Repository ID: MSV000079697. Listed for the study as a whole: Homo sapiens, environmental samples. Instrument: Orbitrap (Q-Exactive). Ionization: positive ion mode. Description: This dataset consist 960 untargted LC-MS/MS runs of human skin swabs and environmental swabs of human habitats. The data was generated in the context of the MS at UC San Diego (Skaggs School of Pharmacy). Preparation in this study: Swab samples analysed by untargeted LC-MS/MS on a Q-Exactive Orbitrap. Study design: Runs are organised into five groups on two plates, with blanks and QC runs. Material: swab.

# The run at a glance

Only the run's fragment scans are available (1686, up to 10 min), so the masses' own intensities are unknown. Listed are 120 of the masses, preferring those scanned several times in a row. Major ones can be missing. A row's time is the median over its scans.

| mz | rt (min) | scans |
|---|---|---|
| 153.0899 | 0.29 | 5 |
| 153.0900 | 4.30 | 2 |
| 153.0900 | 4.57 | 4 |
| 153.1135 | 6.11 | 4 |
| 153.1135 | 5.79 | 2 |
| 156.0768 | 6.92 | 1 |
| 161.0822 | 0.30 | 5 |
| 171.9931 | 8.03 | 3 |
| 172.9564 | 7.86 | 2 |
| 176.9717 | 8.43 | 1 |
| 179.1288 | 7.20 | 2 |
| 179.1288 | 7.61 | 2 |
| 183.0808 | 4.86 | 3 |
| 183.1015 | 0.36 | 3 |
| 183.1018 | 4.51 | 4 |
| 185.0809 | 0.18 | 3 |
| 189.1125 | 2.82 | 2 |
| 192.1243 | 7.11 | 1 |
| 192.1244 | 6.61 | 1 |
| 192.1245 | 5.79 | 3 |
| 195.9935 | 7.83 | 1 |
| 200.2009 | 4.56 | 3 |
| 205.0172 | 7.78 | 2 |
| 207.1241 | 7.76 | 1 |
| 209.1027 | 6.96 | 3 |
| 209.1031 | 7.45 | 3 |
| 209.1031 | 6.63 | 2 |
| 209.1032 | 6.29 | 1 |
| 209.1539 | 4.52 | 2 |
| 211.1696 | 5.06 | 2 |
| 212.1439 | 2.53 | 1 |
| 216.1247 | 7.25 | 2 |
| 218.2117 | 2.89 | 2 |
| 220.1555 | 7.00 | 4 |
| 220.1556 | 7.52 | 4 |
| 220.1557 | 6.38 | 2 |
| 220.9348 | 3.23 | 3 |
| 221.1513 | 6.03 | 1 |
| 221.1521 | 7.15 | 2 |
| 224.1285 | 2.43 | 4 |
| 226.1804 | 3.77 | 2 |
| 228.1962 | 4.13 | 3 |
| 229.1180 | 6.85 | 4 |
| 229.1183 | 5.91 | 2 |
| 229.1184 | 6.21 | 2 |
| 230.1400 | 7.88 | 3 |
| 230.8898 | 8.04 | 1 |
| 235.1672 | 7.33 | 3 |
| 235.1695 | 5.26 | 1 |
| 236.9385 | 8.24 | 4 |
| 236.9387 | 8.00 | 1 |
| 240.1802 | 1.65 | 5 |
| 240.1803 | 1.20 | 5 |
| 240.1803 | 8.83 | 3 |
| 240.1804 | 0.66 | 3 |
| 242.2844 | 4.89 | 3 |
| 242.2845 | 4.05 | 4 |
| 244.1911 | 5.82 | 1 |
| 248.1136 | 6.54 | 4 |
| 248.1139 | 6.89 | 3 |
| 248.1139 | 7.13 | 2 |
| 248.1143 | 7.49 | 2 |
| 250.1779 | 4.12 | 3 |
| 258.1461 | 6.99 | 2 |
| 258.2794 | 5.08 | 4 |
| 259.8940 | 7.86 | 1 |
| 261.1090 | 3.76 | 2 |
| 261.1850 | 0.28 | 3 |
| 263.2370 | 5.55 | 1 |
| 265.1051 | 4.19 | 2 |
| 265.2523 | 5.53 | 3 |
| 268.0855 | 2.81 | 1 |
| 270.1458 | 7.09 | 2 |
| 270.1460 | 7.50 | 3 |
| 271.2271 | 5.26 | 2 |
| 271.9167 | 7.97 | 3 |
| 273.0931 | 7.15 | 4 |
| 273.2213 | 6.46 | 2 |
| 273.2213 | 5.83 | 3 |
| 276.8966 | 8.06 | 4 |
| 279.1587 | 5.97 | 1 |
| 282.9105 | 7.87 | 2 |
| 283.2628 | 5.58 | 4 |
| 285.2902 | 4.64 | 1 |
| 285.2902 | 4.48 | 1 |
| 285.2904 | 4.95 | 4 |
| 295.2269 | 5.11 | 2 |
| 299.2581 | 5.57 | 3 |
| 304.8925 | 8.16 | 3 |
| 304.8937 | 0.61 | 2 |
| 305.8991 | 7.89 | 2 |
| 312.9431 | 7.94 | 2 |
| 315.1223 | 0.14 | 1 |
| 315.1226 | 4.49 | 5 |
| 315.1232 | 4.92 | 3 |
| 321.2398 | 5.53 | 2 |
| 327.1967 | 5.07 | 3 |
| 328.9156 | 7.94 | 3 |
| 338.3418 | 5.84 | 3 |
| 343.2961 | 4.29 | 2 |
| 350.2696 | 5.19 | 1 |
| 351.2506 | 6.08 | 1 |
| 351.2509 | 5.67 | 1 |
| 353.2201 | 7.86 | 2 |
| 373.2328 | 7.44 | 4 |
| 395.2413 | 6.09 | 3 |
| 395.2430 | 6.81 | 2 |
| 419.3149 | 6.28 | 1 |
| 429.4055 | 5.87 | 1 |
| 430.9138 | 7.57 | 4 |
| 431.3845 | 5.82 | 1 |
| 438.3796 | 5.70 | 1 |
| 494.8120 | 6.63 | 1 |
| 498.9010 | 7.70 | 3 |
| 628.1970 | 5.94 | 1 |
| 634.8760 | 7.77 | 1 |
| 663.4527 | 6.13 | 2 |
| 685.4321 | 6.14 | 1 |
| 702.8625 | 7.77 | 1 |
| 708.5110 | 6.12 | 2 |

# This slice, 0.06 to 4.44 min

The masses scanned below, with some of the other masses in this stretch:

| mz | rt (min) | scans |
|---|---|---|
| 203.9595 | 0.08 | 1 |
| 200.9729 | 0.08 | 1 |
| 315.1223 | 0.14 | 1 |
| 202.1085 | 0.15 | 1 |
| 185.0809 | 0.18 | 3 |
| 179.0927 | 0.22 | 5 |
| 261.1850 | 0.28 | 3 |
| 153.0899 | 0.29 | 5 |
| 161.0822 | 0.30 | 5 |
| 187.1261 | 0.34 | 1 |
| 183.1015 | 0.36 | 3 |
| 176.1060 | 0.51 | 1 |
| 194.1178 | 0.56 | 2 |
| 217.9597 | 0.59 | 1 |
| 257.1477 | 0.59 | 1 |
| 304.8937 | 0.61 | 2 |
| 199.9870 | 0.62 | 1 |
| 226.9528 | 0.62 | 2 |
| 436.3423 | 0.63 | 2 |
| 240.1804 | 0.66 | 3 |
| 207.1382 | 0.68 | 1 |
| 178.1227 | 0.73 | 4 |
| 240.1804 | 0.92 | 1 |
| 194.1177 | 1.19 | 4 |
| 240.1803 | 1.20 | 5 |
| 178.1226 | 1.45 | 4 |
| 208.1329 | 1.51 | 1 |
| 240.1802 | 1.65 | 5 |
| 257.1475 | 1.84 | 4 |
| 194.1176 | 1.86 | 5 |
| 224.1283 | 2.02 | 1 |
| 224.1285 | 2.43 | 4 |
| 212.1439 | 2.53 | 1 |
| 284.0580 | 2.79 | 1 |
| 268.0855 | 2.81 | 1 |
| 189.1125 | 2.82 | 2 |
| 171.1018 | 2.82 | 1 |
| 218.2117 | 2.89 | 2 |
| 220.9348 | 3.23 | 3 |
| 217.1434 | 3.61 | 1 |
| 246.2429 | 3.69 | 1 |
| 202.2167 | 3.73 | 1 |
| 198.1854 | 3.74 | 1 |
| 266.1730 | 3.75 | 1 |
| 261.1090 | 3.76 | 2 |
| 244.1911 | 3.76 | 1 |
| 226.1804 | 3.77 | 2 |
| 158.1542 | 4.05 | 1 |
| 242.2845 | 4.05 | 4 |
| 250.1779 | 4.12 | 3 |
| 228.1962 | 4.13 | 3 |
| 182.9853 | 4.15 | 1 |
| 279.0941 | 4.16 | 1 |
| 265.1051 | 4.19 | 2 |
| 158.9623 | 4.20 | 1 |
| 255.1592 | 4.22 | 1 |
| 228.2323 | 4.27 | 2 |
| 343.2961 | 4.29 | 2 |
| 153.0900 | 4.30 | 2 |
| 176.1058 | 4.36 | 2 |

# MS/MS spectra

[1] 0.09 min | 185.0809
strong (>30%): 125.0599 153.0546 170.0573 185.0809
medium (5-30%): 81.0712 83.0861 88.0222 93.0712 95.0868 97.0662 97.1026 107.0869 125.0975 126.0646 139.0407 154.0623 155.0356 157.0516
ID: Ion C9H13O4+, likely [M+H]+ of C9H12O4; structure open. Confidence 0.99.
Peak assignments:
  m/z 83.0861 C6H11+
  m/z 125.0599 C7H9O2+ (C2H4O2 lost)
  m/z 153.0546 C8H9O3+ (CH4O lost)
  m/z 154.0623 C8H10O3+•
  m/z 170.0573 C8H10O4+•
  m/z 185.0809 C9H13O4+ precursor

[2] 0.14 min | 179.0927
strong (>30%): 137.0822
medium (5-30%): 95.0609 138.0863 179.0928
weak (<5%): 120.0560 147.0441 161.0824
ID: Ion formula C8H11N4O+; adduct and structure open. Confidence 1.00.
Peak assignments:
  m/z 95.0609 C5H7N2+ (C3H4N2O lost)
  m/z 120.0560 C6H6N3+ (C2H5NO lost)
  m/z 137.0822 C6H9N4+ (C2H2O lost)
  m/z 179.0928 C8H11N4O+ precursor

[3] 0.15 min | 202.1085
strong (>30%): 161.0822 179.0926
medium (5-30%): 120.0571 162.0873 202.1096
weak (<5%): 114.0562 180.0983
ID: Ion formula C10H12N5+; adduct and structure open. Confidence 0.99.
Peak assignments:
  m/z 161.0822 C8H9N4+ (C2H3N lost)
  m/z 202.1096 C10H12N5+ precursor

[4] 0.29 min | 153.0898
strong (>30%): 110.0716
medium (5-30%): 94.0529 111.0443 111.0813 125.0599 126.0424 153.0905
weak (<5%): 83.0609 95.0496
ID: Ion C9H13O2+, likely [M+H]+ of C9H12O2; structure open.

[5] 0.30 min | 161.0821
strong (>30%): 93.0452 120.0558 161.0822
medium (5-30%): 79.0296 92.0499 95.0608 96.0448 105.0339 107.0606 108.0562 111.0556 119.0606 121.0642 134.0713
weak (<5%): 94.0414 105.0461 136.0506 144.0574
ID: Ion formula C8H9N4+; adduct and structure open. Confidence 0.97.
Peak assignments:
  m/z 79.0296 C4H3N2+ (C4H6N2 lost)
  m/z 92.0499 C6H6N+ (C2H3N3 lost)
  m/z 93.0452 C5H5N2+ (C3H4N2 lost)
  m/z 95.0608 C5H7N2+ (C3H2N2 lost)
  m/z 107.0606 C6H7N2+ (C2H2N2 lost)
  m/z 108.0562 C5H6N3+ (C3H3N lost)
  m/z 119.0606 C7H7N2+ (CH2N2 lost)
  m/z 120.0558 C6H6N3+ (C2H3N lost)
  m/z 121.0642 C6H7N3+•
  m/z 134.0713 C7H8N3+ (HCN lost)
  m/z 161.0822 C8H9N4+ precursor

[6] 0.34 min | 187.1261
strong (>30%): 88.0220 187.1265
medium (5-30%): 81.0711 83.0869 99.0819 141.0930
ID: [M+H]+ of C9H18N2S; best candidate, uncertain: 3-cyclohexyl-1,1-dimethylthiourea, CN(C)C(=S)NC1CCCCC1. Confidence 0.65.
Possible structures for C9H18N2S [M+H]+ (probability):
  3-cyclohexyl-1,1-dimethylthiourea, CN(C)C(=S)NC1CCCCC1, p=65%
  none of these, p=35%
Peak assignments:
  m/z 88.0220 C3H6NS+ (C6H13N lost)
  m/z 187.1265 C9H19N2S+ precursor

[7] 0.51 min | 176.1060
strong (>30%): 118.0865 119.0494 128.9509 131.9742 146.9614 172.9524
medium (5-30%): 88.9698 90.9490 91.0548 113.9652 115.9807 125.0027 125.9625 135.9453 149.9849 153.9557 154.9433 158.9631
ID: Tentative composition C11H14NO+. This scan alone may not settle the call. Some main peaks are unassigned, so the spectrum may be mixed.

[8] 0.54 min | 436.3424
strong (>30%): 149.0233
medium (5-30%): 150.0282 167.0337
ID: Ion C26H46NO4+, likely [M+NH4]+ of C26H42O4; structure open. Confidence 0.84. Likely class: Benzene and substituted derivatives.
Possible structures for C26H42O4 [M+NH4]+ (probability):
  Dinonyl phthalate, CCCCCCCCCOC(=O)c1ccccc1C(=O)OCCCCCCCCC, p=10%
  dinonan-2-yl benzene-1,3-dicarboxylate, CCCCCCCC(C)OC(=O)c1cccc(C(=O)OC(C)CCCCCCC)c1, p=3%
  Di(2,6-dimethyl-4-heptyl) phthalate, CC(C)CC(CC(C)C)OC(=O)c1ccccc1C(=O)OC(CC(C)C)CC(C)C, p=3%
  none of these, p=84%
Peak assignments:
  m/z 149.0233 C8H5O3+
  m/z 167.0337 C8H7O4+

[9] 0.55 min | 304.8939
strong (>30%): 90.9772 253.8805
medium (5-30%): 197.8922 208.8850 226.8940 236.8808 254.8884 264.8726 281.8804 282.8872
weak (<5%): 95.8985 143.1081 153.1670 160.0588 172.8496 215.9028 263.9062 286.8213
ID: Reads as inorganic or metal-containing ion. Confidence 0.80.

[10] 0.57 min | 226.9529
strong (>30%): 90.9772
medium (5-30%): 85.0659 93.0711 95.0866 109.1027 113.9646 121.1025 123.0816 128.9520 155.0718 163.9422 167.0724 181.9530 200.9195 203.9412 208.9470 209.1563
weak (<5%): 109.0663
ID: Reads as salt cluster ion. Confidence 0.80.

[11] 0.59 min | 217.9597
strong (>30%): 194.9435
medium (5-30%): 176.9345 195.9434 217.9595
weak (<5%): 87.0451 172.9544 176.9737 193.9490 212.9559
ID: Reads as inorganic or metal-containing ion. Confidence 0.80.

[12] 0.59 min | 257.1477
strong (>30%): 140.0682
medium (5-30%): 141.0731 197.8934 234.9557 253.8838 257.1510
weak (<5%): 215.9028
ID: Ion formula C10H22N2NaO4+; adduct and structure open. Confidence 0.96.
Peak assignments:
  m/z 140.0682 C5H11NNaO2+

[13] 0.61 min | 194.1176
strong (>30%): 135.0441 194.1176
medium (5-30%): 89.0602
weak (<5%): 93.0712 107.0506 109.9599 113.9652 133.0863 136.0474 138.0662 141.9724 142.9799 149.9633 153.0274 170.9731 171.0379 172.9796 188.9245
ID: Ion formula C11H16NO2+; adduct and structure open. This scan alone may not settle the call. Confidence 0.95.
Peak assignments:
  m/z 135.0441 C8H7O2+ (C3H9N lost)
  m/z 194.1176 C11H16NO2+ precursor

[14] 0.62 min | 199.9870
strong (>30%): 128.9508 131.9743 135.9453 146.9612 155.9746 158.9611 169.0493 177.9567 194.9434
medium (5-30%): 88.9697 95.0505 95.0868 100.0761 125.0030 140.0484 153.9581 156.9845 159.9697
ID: Reads as inorganic or metal-containing ion. Confidence 0.80.

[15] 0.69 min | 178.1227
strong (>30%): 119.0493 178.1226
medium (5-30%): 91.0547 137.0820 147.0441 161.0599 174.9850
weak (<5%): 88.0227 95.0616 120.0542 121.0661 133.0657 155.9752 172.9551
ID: Ion formula C11H16NO+; adduct and structure open. Confidence 1.00.
Peak assignments:
  m/z 91.0547 C7H7+ (C4H9NO lost)
  m/z 119.0493 C8H7O+ (C3H9N lost)
  m/z 121.0661 C8H9O+ (C3H7N lost)
  m/z 178.1226 C11H16NO+ precursor

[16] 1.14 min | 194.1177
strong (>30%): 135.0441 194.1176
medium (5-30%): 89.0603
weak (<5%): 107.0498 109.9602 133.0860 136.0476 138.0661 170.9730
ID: Ion formula C11H16NO2+; adduct and structure open. Confidence 0.99.
Peak assignments:
  m/z 107.0498 C7H7O+ (C4H9NO lost)
  m/z 135.0441 C8H7O2+ (C3H9N lost)
  m/z 194.1176 C11H16NO2+ precursor

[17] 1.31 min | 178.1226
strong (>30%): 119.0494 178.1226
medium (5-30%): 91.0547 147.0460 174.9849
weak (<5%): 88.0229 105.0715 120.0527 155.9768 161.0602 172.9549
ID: Ion formula C11H16NO+; adduct and structure open. Confidence 1.00.
Peak assignments:
  m/z 91.0547 C7H7+ (C4H9NO lost)
  m/z 119.0494 C8H7O+ (C3H9N lost)
  m/z 178.1226 C11H16NO+ precursor

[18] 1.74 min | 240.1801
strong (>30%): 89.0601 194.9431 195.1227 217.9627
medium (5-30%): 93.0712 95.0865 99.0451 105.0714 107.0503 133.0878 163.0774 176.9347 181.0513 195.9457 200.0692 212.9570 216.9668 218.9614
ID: Ion C10H26NO5+, likely [M+NH4]+ of C10H22O5; structure open. Some main peaks are unassigned, so the spectrum may be mixed.

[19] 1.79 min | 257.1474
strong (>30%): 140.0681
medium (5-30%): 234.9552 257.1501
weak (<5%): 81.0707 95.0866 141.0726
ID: Ion formula C10H22N2NaO4+; adduct and structure open. Confidence 0.96.
Peak assignments:
  m/z 140.0681 C5H11NNaO2+
  m/z 257.1501 C10H22N2NaO4+ precursor

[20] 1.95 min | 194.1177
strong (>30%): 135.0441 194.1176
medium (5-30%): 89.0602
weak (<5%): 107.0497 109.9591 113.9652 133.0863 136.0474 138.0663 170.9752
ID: Ion formula C11H16NO2+; adduct and structure open. Confidence 0.99.
Peak assignments:
  m/z 107.0497 C7H7O+ (C4H9NO lost)
  m/z 135.0441 C8H7O2+ (C3H9N lost)
  m/z 194.1176 C11H16NO2+ precursor

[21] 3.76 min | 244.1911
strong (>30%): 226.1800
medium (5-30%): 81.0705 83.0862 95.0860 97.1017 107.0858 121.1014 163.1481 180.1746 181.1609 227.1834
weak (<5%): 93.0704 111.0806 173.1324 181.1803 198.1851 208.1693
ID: Ion C13H26NO3+, likely [M+H]+ of C13H25NO3; structure open. Confidence 0.97.
Possible structures for C13H25NO3 [M+H]+ (probability):
  13-amino-13-oxotridecanoic acid, NC(=O)CCCCCCCCCCCC(=O)O (in silico), p=21%
  none of these, p=79%
Peak assignments:
  m/z 81.0705 C6H9+
  m/z 83.0862 C6H11+
  m/z 95.0860 C7H11+
  m/z 97.1017 C7H13+
  m/z 107.0858 C8H11+
  m/z 121.1014 C9H13+
  m/z 163.1481 C12H19+
  m/z 180.1746 C12H22N+ (CH2O2 + H2O lost)
  m/z 198.1851 C12H24NO+ (CH2O2 lost)
  m/z 208.1693 C13H22NO+ (2 H2O lost)
  m/z 226.1800 C13H24NO2+ (H2O lost)

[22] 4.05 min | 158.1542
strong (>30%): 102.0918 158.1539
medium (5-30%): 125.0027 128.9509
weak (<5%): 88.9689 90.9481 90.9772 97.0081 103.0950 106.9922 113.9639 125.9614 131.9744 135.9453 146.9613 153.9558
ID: Ion C9H20NO+, likely [M+H]+ of C9H19NO; structure open. Confidence 0.97.
Peak assignments:
  m/z 102.0918 C5H12NO+ (C4H8 lost)
  m/z 158.1539 C9H20NO+ precursor

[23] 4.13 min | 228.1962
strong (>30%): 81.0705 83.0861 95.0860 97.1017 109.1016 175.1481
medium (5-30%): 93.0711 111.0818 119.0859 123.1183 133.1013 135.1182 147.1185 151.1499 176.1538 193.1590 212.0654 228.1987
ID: Ion formula C13H26NO2+; adduct and structure open. Confidence 1.00. Likely class: Fatty Acyls.
Peak assignments:
  m/z 81.0705 C6H9+
  m/z 83.0861 C6H11+
  m/z 95.0860 C7H11+
  m/z 97.1017 C7H13+
  m/z 109.1016 C8H13+
  m/z 119.0859 C9H11+
  m/z 133.1013 C10H13+
  m/z 175.1481 C13H19+ (2 H2O + NH3 lost)
  m/z 193.1590 C13H21O+ (H2O + NH3 lost)
  m/z 228.1987 C13H26NO2+ precursor

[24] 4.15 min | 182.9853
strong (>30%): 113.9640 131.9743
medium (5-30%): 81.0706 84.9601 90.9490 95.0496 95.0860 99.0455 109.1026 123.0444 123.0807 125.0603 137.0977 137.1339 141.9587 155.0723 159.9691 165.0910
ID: Probably not a sample metabolite as such: iron adduct ion, FeC5H7N2O2+. This scan alone may not settle the call. Confidence 0.92.

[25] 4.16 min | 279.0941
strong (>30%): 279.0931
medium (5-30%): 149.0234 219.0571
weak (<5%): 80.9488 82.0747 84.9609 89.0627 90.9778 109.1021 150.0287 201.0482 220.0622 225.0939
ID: Ion formula C18H16OP+; adduct and structure open. This scan alone may not settle the call.

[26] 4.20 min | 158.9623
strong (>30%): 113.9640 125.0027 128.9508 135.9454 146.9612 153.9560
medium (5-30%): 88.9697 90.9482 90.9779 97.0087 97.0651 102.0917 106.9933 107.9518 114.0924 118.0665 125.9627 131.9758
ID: Reads as salt cluster ion. Confidence 0.80.

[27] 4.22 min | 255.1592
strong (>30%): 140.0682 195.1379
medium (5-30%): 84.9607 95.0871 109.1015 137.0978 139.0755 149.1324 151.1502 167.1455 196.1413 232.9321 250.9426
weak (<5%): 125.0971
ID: Ion C14H23O4+, likely [M+H]+ of C14H22O4; structure open. Confidence 0.71.
Peak assignments:
  m/z 109.1015 C8H13+
  m/z 139.0755 C8H11O2+
  m/z 149.1324 C11H17+
  m/z 195.1379 C12H19O2+ (C2H4O2 lost)

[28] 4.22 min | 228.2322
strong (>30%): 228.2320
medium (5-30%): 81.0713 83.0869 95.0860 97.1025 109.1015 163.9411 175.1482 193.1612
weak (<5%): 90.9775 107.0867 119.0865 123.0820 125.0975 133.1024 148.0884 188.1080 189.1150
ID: Tentative composition C14H30NO+.

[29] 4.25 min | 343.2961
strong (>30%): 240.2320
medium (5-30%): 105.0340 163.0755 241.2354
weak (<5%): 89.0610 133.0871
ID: Ion formula C19H39N2O3+; adduct and structure open. Confidence 1.00.
Peak assignments:
  m/z 105.0340 C7H5O+
  m/z 163.0755 C10H11O2+
  m/z 240.2320 C15H30NO+

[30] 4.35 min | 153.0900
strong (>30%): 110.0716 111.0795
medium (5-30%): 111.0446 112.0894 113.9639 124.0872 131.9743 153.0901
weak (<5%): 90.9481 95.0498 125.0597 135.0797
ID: Neutral losses: C2H2O to 111.0795. By mass alone: 124.0872 C6H10N3+, 111.0446 C6H7O2+, 110.0716 C5H8N3+.

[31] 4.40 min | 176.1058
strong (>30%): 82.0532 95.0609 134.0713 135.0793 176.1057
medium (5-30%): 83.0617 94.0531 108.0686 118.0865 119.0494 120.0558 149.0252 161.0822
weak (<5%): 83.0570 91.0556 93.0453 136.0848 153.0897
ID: By mass alone: 134.0713 C7H8N3+, 120.0558 C6H6N3+.

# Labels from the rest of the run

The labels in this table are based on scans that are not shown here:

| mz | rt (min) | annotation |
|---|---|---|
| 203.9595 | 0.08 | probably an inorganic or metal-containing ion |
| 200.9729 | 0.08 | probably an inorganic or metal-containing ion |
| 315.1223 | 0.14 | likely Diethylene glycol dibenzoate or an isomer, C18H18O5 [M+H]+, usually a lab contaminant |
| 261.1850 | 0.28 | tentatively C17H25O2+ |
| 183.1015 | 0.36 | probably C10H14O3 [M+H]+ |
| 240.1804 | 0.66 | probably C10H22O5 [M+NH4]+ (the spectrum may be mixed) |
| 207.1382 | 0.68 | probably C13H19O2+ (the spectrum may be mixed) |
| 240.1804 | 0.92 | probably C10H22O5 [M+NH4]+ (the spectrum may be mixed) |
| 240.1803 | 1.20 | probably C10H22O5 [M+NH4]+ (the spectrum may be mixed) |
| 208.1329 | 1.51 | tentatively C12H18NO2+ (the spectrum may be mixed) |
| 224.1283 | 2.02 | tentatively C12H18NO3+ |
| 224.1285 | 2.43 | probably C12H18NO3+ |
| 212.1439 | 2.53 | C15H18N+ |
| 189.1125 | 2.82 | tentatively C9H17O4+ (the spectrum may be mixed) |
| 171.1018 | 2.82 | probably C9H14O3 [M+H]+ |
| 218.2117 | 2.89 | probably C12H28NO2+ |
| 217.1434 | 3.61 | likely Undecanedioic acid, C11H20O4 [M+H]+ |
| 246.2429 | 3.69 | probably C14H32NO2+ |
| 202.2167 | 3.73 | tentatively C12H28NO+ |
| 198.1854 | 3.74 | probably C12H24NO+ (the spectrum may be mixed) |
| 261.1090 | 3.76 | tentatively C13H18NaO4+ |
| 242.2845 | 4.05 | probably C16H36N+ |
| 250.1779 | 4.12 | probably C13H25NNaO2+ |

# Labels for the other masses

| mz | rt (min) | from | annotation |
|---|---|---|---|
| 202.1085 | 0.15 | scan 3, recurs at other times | C10H12N5+ (perhaps background, or a peak's tail) |
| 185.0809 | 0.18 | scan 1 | probably C9H12O4 [M+H]+ |
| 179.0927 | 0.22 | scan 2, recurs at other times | C8H11N4O+ (perhaps background, or a peak's tail) |
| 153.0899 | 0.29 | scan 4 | probably C9H12O2 [M+H]+ |
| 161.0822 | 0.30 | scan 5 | C8H9N4+ |
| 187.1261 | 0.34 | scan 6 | tentatively 3-cyclohexyl-1,1-dimethylthiourea, C9H18N2S [M+H]+ |
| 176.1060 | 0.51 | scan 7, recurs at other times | tentatively C11H14NO+ (the spectrum may be mixed) (perhaps background, or a peak's tail) |
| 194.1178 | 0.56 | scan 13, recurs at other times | probably C11H16NO2+ (perhaps background, or a peak's tail) |
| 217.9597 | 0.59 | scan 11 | probably an inorganic or metal-containing ion |
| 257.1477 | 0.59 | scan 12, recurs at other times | C10H22N2NaO4+ (perhaps background, or a peak's tail) |
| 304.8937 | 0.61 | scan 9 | probably an inorganic or metal-containing ion |
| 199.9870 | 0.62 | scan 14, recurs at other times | probably an inorganic or metal-containing ion (perhaps background, or a peak's tail) |
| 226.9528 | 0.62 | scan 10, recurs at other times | probably a salt cluster ion (perhaps background, or a peak's tail) |
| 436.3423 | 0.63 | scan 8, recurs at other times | probably C26H42O4 [M+NH4]+ (perhaps background, or a peak's tail) |
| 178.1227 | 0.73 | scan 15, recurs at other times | C11H16NO+ (perhaps background, or a peak's tail) |
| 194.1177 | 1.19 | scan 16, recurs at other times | C11H16NO2+ (perhaps background, or a peak's tail) |
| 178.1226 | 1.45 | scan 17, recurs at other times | C11H16NO+ (perhaps background, or a peak's tail) |
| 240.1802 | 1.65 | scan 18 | probably C10H22O5 [M+NH4]+ (the spectrum may be mixed) |
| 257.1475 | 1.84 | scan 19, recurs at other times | C10H22N2NaO4+ (perhaps background, or a peak's tail) |
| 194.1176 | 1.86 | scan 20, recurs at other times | C11H16NO2+ (perhaps background, or a peak's tail) |
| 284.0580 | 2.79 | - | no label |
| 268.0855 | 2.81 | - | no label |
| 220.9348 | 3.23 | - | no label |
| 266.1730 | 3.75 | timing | probably [M+Na]+ of the molecule that gives 244.1911 (C13H25NO3) |
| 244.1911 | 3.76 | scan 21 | probably C13H25NO3 [M+H]+ |
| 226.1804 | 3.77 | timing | probably [M+H-H2O]+ of the molecule that gives 244.1911 (C13H25NO3) |
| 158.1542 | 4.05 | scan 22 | probably C9H19NO [M+H]+ |
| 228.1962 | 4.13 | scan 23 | C13H26NO2+ |
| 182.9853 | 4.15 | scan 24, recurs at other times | probably an iron adduct ion (perhaps background, or a peak's tail) |
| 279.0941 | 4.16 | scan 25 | probably C18H16OP+ |
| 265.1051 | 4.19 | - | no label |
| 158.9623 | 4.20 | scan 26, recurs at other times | probably a salt cluster ion (perhaps background, or a peak's tail) |
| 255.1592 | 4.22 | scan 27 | probably C14H22O4 [M+H]+ |
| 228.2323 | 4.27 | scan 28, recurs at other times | tentatively C14H30NO+ (perhaps background, or a peak's tail) |
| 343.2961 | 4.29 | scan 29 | C19H39N2O3+ |
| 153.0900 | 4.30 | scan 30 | no label |
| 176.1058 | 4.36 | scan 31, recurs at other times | no label (perhaps background, or a peak's tail) |

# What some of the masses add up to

- At 3.76 min, 3 masses probably come from one molecule, C13H25NO3: 244.1911 [M+H]+, 266.1730 [M+Na]+ and 226.1804 [M+H-H2O]+.